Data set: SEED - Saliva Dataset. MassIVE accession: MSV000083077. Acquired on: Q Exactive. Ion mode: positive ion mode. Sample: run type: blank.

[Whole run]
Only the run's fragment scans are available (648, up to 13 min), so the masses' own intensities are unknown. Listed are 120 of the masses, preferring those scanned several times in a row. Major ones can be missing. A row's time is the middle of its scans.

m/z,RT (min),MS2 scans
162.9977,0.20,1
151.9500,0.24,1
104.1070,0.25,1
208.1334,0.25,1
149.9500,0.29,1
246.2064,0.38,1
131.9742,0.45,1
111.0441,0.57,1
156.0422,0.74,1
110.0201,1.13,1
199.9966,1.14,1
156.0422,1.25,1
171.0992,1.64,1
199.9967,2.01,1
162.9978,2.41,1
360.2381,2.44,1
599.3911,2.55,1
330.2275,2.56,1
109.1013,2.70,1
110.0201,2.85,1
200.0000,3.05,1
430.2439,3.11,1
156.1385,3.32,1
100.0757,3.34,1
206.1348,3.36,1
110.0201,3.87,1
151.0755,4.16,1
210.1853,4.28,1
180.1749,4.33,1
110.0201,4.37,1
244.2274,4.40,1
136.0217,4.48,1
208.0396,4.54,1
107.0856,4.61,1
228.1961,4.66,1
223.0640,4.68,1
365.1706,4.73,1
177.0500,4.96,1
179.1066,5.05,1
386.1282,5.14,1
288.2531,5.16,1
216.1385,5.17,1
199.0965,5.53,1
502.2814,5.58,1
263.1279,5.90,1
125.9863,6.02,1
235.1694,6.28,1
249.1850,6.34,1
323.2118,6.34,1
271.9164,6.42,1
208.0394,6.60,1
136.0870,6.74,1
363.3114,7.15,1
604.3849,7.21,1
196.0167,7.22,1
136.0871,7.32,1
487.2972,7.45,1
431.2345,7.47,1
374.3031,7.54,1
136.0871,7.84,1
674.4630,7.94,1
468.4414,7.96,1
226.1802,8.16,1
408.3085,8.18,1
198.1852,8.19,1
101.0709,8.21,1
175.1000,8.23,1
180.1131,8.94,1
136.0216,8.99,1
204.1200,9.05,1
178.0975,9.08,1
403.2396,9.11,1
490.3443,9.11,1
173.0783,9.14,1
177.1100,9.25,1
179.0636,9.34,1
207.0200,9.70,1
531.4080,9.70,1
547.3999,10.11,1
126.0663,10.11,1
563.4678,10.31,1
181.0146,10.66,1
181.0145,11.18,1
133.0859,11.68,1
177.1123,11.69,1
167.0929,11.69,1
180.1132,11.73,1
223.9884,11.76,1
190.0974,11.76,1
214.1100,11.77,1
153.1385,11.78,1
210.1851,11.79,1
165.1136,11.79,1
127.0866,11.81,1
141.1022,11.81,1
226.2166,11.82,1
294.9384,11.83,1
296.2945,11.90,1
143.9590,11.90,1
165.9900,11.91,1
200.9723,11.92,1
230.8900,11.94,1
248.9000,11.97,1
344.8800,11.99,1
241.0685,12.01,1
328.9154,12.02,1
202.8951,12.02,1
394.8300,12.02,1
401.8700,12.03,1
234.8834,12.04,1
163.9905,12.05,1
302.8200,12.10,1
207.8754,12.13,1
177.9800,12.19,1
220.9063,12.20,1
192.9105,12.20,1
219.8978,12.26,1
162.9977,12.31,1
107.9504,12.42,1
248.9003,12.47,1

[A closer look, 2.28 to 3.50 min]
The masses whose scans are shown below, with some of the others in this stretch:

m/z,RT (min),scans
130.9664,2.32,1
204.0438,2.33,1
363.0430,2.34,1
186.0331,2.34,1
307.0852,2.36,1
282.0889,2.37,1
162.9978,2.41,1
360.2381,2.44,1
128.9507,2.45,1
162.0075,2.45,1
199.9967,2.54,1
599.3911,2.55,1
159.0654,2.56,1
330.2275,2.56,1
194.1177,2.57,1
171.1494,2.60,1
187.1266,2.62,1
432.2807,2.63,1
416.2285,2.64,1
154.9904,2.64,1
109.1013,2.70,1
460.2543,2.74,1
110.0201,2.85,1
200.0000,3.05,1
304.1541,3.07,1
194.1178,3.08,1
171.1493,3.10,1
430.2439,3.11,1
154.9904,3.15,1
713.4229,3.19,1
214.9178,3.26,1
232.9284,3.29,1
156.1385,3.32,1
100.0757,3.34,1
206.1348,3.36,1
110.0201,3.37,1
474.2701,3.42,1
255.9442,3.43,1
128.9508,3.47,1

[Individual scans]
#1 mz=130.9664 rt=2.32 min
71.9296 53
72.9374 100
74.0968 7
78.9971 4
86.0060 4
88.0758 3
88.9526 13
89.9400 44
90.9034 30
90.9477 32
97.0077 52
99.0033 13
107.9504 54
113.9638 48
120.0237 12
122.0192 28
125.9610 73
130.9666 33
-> Probably not a sample metabolite as such: iron adduct ion, FeC2H5NO2+.

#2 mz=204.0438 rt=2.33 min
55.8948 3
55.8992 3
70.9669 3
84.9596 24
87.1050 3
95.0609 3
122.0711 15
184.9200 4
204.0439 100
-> Ion formula C6H10N3O3S+; adduct and structure open. Another ion of the same compound would help confirm this.

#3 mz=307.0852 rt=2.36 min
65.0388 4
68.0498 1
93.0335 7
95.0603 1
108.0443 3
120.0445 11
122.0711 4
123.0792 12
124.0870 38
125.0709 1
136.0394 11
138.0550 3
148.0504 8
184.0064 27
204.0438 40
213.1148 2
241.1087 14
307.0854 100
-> Likely Cc1cc(C)nc(NS(=O)(=O)c2ccc(NC=O)cc2)n1 (C13H14N4O3S, [M+H]+). Class: Benzene and substituted derivatives.
Fragment ions:
- 307.0854 C13H15N4O3S+ precursor
- 241.1087 C13H13N4O+ (H2O2S lost)
- 204.0438 C6H10N3O3S+
- 184.0064 C7H6NO3S+ (piece *S(=O)(=O)c1ccc(NC=O)cc1)
- 148.0504 C7H6N3O+
- 138.0550 C7H8NO2+
- 136.0394 C7H6NO2+
- 124.0870 C6H10N3+ (piece *Nc1nc(C)cc(C)n1)
- 123.0792 C6H9N3+•
- 122.0711 C6H8N3+ (piece *Nc1nc(C)cc(C)n1)
- 120.0445 C7H6NO+ (piece *c1ccc(NC=O)cc1)
- 108.0443 C6H6NO+
- 93.0335 C6H5O+
- 65.0388 C5H5+
Candidates for C13H14N4O3S [M+H]+, with the chance of each:
- Cc1cc(C)nc(NS(=O)(=O)c2ccc(NC=O)cc2)n1 (73%)
- not listed (27%)

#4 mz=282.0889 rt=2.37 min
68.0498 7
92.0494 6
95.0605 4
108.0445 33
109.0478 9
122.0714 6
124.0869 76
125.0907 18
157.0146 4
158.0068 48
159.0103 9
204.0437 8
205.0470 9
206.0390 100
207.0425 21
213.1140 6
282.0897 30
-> Fragments with one fitting formula: 124.0869 C6H10N3+, 122.0714 C6H8N3+, 108.0445 C6H6NO+, 92.0494 C6H6N+, 68.0498 C4H6N+.

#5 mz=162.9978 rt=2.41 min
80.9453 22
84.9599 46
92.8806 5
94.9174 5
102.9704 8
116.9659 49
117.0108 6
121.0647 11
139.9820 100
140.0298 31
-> Reads as inorganic or metal-containing ion.

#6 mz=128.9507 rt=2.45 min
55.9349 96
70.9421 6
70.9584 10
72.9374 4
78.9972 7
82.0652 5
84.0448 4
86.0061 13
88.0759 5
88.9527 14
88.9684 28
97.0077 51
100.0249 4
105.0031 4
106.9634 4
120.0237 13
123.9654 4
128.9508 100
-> Reads as inorganic or metal-containing ion.

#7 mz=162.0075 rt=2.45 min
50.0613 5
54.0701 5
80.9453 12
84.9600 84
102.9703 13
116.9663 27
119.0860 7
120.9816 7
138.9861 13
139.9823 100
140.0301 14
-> Reads as inorganic or metal-containing ion.

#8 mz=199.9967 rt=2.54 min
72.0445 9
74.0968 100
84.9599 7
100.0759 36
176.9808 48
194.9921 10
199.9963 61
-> No annotation.

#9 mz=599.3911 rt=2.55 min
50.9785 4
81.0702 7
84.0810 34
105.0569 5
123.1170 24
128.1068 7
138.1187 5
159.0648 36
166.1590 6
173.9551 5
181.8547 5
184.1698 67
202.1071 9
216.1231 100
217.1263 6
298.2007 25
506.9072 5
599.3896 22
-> Candidate ion formulas, none certain: C31H55N2O9+ 0.51. Assuming C31H55N2O9+: assigned product ions: 298.2007 C16H28NO4+, 216.1231 C10H18NO4+, 202.1071 C9H16NO4+, 184.1698 C11H22NO+, 166.1590 C11H20N+, 159.0648 C7H11O4+, 128.1068 C7H14NO+, 123.1170 C9H15+, 84.0810 C5H10N+, 81.0702 C6H9+.

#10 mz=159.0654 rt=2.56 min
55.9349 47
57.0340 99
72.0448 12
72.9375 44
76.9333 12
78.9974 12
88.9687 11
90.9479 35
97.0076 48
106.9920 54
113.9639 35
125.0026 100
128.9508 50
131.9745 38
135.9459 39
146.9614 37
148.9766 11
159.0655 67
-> Tentative composition C7H11O4+. This scan alone may not settle the call. Much of the strong signal is not assigned to this ion.

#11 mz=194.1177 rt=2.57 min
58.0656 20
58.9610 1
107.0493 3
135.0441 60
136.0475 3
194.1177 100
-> Tentatively (4-carboxyphenyl)methyl-trimethylazanium, C[N+](C)(C)Cc1ccc(C(=O)O)cc1 (C11H16NO2, [M]+).
Fragment ions:
- 194.1177 C11H16NO2+ precursor
- 135.0441 C8H7O2+ (C3H9N lost)
- 107.0493 C7H7O+ (C4H9NO lost)
- 58.0656 C3H8N+
Candidates for C11H16NO2 [M]+, with the chance of each:
- (4-carboxyphenyl)methyl-trimethylazanium, C[N+](C)(C)Cc1ccc(C(=O)O)cc1 (58%)
- (3-carboxyphenyl)methyl-trimethylazanium, C[N+](C)(C)Cc1cccc(C(=O)O)c1 (6%)
- not listed (36%)

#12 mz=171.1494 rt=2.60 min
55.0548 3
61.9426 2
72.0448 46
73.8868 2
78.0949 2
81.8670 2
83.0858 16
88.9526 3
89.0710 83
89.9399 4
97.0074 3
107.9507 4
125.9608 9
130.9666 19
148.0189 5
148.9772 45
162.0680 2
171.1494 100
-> Tentatively 3-Cyclohexyl-1,1-dimethylurea, CN(C)C(=O)NC1CCCCC1 (C9H18N2O, [M+H]+).
Fragment ions:
- 171.1494 C9H19N2O+ precursor
- 89.0710 C3H9N2O+ (C6H10 lost)
- 83.0858 C6H11+ (C3H8N2O lost)
- 72.0448 C3H6NO+ (C6H13N lost)
Candidates for C9H18N2O [M+H]+, with the chance of each:
- 3-Cyclohexyl-1,1-dimethylurea, CN(C)C(=O)NC1CCCCC1 (59%)
- not listed (41%)

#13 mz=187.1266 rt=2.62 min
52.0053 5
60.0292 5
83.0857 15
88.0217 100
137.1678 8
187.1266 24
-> Tentative composition C9H19N2S+.
Fragment ions:
- 187.1266 C9H19N2S+ precursor
- 88.0217 C3H6NS+ (C6H13N lost)
- 83.0857 C6H11+
Candidates for C9H18N2S [M+H]+, with the chance of each:
- 3-(2-methylpropyl)-2,3,6,7-tetrahydro-1,4-thiazepin-5-amine, CC(C)CC1CSCCC(N)=N1 (14%)
- 3-butyl-2,3,6,7-tetrahydro-1,4-thiazepin-5-amine, CCCCC1CSCCC(N)=N1 (3%)
- not listed (83%)

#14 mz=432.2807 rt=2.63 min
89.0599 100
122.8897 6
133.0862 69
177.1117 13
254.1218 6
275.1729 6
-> Likely Nonaethylene glycol, OCCOCCOCCOCCOCCOCCOCCOCCOCCO (C18H38O10, [M+NH4]+). Class: Organooxygen compounds.
Fragment ions:
- 177.1117 C8H17O4+ (piece *CCOCCOCCOCCO)
- 133.0862 C6H13O3+ (piece *CCOCCOCCO)
- 89.0599 C4H9O2+ (piece *CCOCCO)
Candidates for C18H38O10 [M+NH4]+, with the chance of each:
- Nonaethylene glycol, OCCOCCOCCOCCOCCOCCOCCOCCOCCO (86%)
- not listed (14%)

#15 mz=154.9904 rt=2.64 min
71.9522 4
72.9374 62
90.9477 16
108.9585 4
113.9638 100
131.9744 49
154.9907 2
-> Reads as inorganic or metal-containing ion.

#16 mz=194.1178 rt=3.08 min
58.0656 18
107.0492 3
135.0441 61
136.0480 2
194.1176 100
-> Tentatively (4-carboxyphenyl)methyl-trimethylazanium, C[N+](C)(C)Cc1ccc(C(=O)O)cc1 (C11H16NO2, [M]+).
Fragment ions:
- 194.1176 C11H16NO2+ precursor
- 135.0441 C8H7O2+ (C3H9N lost)
- 107.0492 C7H7O+ (C4H9NO lost)
- 58.0656 C3H8N+
Candidates for C11H16NO2 [M]+, with the chance of each:
- (4-carboxyphenyl)methyl-trimethylazanium, C[N+](C)(C)Cc1ccc(C(=O)O)cc1 (58%)
- (3-carboxyphenyl)methyl-trimethylazanium, C[N+](C)(C)Cc1cccc(C(=O)O)c1 (6%)
- not listed (36%)

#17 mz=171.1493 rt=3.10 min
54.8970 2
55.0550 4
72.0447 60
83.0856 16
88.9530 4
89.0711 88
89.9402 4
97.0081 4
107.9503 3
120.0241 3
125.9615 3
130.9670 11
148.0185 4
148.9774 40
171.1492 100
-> Likely formula C9H18N2O ([M+H]+, ion C9H19N2O+).
Fragment ions:
- 171.1492 C9H19N2O+ precursor
- 89.0711 C3H9N2O+ (C6H10 lost)
- 83.0856 C6H11+ (C3H8N2O lost)
- 72.0447 C3H6NO+ (C6H13N lost)
- 55.0550 C4H7+
Candidates for C9H18N2O [M+H]+, with the chance of each:
- 3-Cyclohexyl-1,1-dimethylurea, CN(C)C(=O)NC1CCCCC1 (49%)
- not listed (51%)

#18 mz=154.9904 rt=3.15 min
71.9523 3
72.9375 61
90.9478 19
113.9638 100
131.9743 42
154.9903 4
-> Reads as inorganic or metal-containing ion.

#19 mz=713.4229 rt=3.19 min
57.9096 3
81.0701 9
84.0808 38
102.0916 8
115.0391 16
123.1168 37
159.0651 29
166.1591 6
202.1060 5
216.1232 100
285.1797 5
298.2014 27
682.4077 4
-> Tentative composition C36H61N2O12+.
Fragment ions:
- 298.2014 C16H28NO4+
- 216.1232 C10H18NO4+
- 166.1591 C11H20N+
- 159.0651 C7H11O4+
- 123.1168 C9H15+
- 115.0391 C5H7O3+
- 102.0916 C5H12NO+
- 84.0808 C5H10N+
- 81.0701 C6H9+

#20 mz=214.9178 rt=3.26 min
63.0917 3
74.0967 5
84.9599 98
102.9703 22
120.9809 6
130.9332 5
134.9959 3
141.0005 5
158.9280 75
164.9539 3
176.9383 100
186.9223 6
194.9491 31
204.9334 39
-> Reads as inorganic or metal-containing ion.

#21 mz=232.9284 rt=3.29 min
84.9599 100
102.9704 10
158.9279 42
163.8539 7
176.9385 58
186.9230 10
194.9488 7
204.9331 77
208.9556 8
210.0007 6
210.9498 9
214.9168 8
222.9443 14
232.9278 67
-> Reads as inorganic or metal-containing ion.

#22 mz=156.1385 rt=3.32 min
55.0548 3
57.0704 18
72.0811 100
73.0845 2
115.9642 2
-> Likely formula C9H17NO ([M+H]+, ion C9H18NO+).
Fragment ions:
- 72.0811 C4H10N+ (C5H8O lost)
- 57.0704 C4H9+ (C5H9NO lost)

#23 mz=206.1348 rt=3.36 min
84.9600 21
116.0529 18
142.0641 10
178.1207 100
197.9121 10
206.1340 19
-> Tentative composition C10H18N2NaO+. What was isolated is the M+1 isotope of that ion.

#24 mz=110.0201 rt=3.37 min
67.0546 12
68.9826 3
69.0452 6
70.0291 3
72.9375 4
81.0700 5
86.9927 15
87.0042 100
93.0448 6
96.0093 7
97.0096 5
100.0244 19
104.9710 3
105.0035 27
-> Reads as inorganic or metal-containing ion.

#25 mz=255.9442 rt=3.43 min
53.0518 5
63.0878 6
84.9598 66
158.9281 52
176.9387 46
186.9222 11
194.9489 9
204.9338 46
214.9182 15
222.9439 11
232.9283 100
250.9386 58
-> Reads as inorganic or metal-containing ion.

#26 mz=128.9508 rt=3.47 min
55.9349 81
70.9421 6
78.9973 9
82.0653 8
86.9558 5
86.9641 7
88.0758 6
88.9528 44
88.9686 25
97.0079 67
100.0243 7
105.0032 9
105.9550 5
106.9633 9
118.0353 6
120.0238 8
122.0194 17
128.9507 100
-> Reads as inorganic or metal-containing ion.

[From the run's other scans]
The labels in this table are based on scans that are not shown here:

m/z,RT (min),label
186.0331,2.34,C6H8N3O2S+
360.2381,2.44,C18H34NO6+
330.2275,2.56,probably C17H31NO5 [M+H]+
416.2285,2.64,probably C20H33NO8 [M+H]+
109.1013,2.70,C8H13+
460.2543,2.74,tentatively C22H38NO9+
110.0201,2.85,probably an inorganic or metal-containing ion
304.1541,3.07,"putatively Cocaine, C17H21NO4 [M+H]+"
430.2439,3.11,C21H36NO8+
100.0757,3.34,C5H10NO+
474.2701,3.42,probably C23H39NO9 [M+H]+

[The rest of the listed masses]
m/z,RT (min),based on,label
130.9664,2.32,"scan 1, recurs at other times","probably an iron adduct ion (perhaps background, or a peak's tail)"
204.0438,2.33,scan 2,probably C6H10N3O3S+
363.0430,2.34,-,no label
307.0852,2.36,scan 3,"likely Cc1cc(C)nc(NS(=O)(=O)c2ccc(NC=O)cc2)n1, C13H14N4O3S [M+H]+"
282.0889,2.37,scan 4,no label
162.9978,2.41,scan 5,probably an inorganic or metal-containing ion
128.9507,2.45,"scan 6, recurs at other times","probably an inorganic or metal-containing ion (perhaps background, or a peak's tail)"
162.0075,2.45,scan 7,probably an inorganic or metal-containing ion
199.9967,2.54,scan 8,no label
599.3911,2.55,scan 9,no label
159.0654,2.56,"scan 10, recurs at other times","tentatively C7H11O4+ (the spectrum may be mixed) (perhaps background, or a peak's tail)"
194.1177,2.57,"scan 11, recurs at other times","tentatively (4-carboxyphenyl)methyl-trimethylazanium, C11H16NO2 [M]+, usually a lab contaminant (perhaps background, or a peak's tail)"
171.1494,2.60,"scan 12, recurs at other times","tentatively 3-Cyclohexyl-1,1-dimethylurea, C9H18N2O [M+H]+ (perhaps background, or a peak's tail)"
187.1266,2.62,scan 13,tentatively C9H19N2S+
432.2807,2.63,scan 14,"likely Nonaethylene glycol, C18H38O10 [M+NH4]+, usually a lab contaminant"
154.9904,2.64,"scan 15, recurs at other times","probably an inorganic or metal-containing ion (perhaps background, or a peak's tail)"
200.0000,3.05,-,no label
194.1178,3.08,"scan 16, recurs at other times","tentatively (4-carboxyphenyl)methyl-trimethylazanium, C11H16NO2 [M]+, usually a lab contaminant (perhaps background, or a peak's tail)"
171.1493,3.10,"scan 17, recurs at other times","probably C9H18N2O [M+H]+ (perhaps background, or a peak's tail)"
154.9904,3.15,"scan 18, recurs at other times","probably an inorganic or metal-containing ion (perhaps background, or a peak's tail)"
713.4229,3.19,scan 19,tentatively C36H61N2O12+
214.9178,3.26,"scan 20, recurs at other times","probably an inorganic or metal-containing ion (perhaps background, or a peak's tail)"
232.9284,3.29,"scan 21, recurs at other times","probably an inorganic or metal-containing ion (perhaps background, or a peak's tail)"
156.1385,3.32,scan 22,probably C9H17NO [M+H]+
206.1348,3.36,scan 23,perhaps an isotope peak of C10H18N2NaO+
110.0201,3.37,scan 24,probably an inorganic or metal-containing ion
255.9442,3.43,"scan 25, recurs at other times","probably an inorganic or metal-containing ion (perhaps background, or a peak's tail)"
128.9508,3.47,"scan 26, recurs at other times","probably an inorganic or metal-containing ion (perhaps background, or a peak's tail)"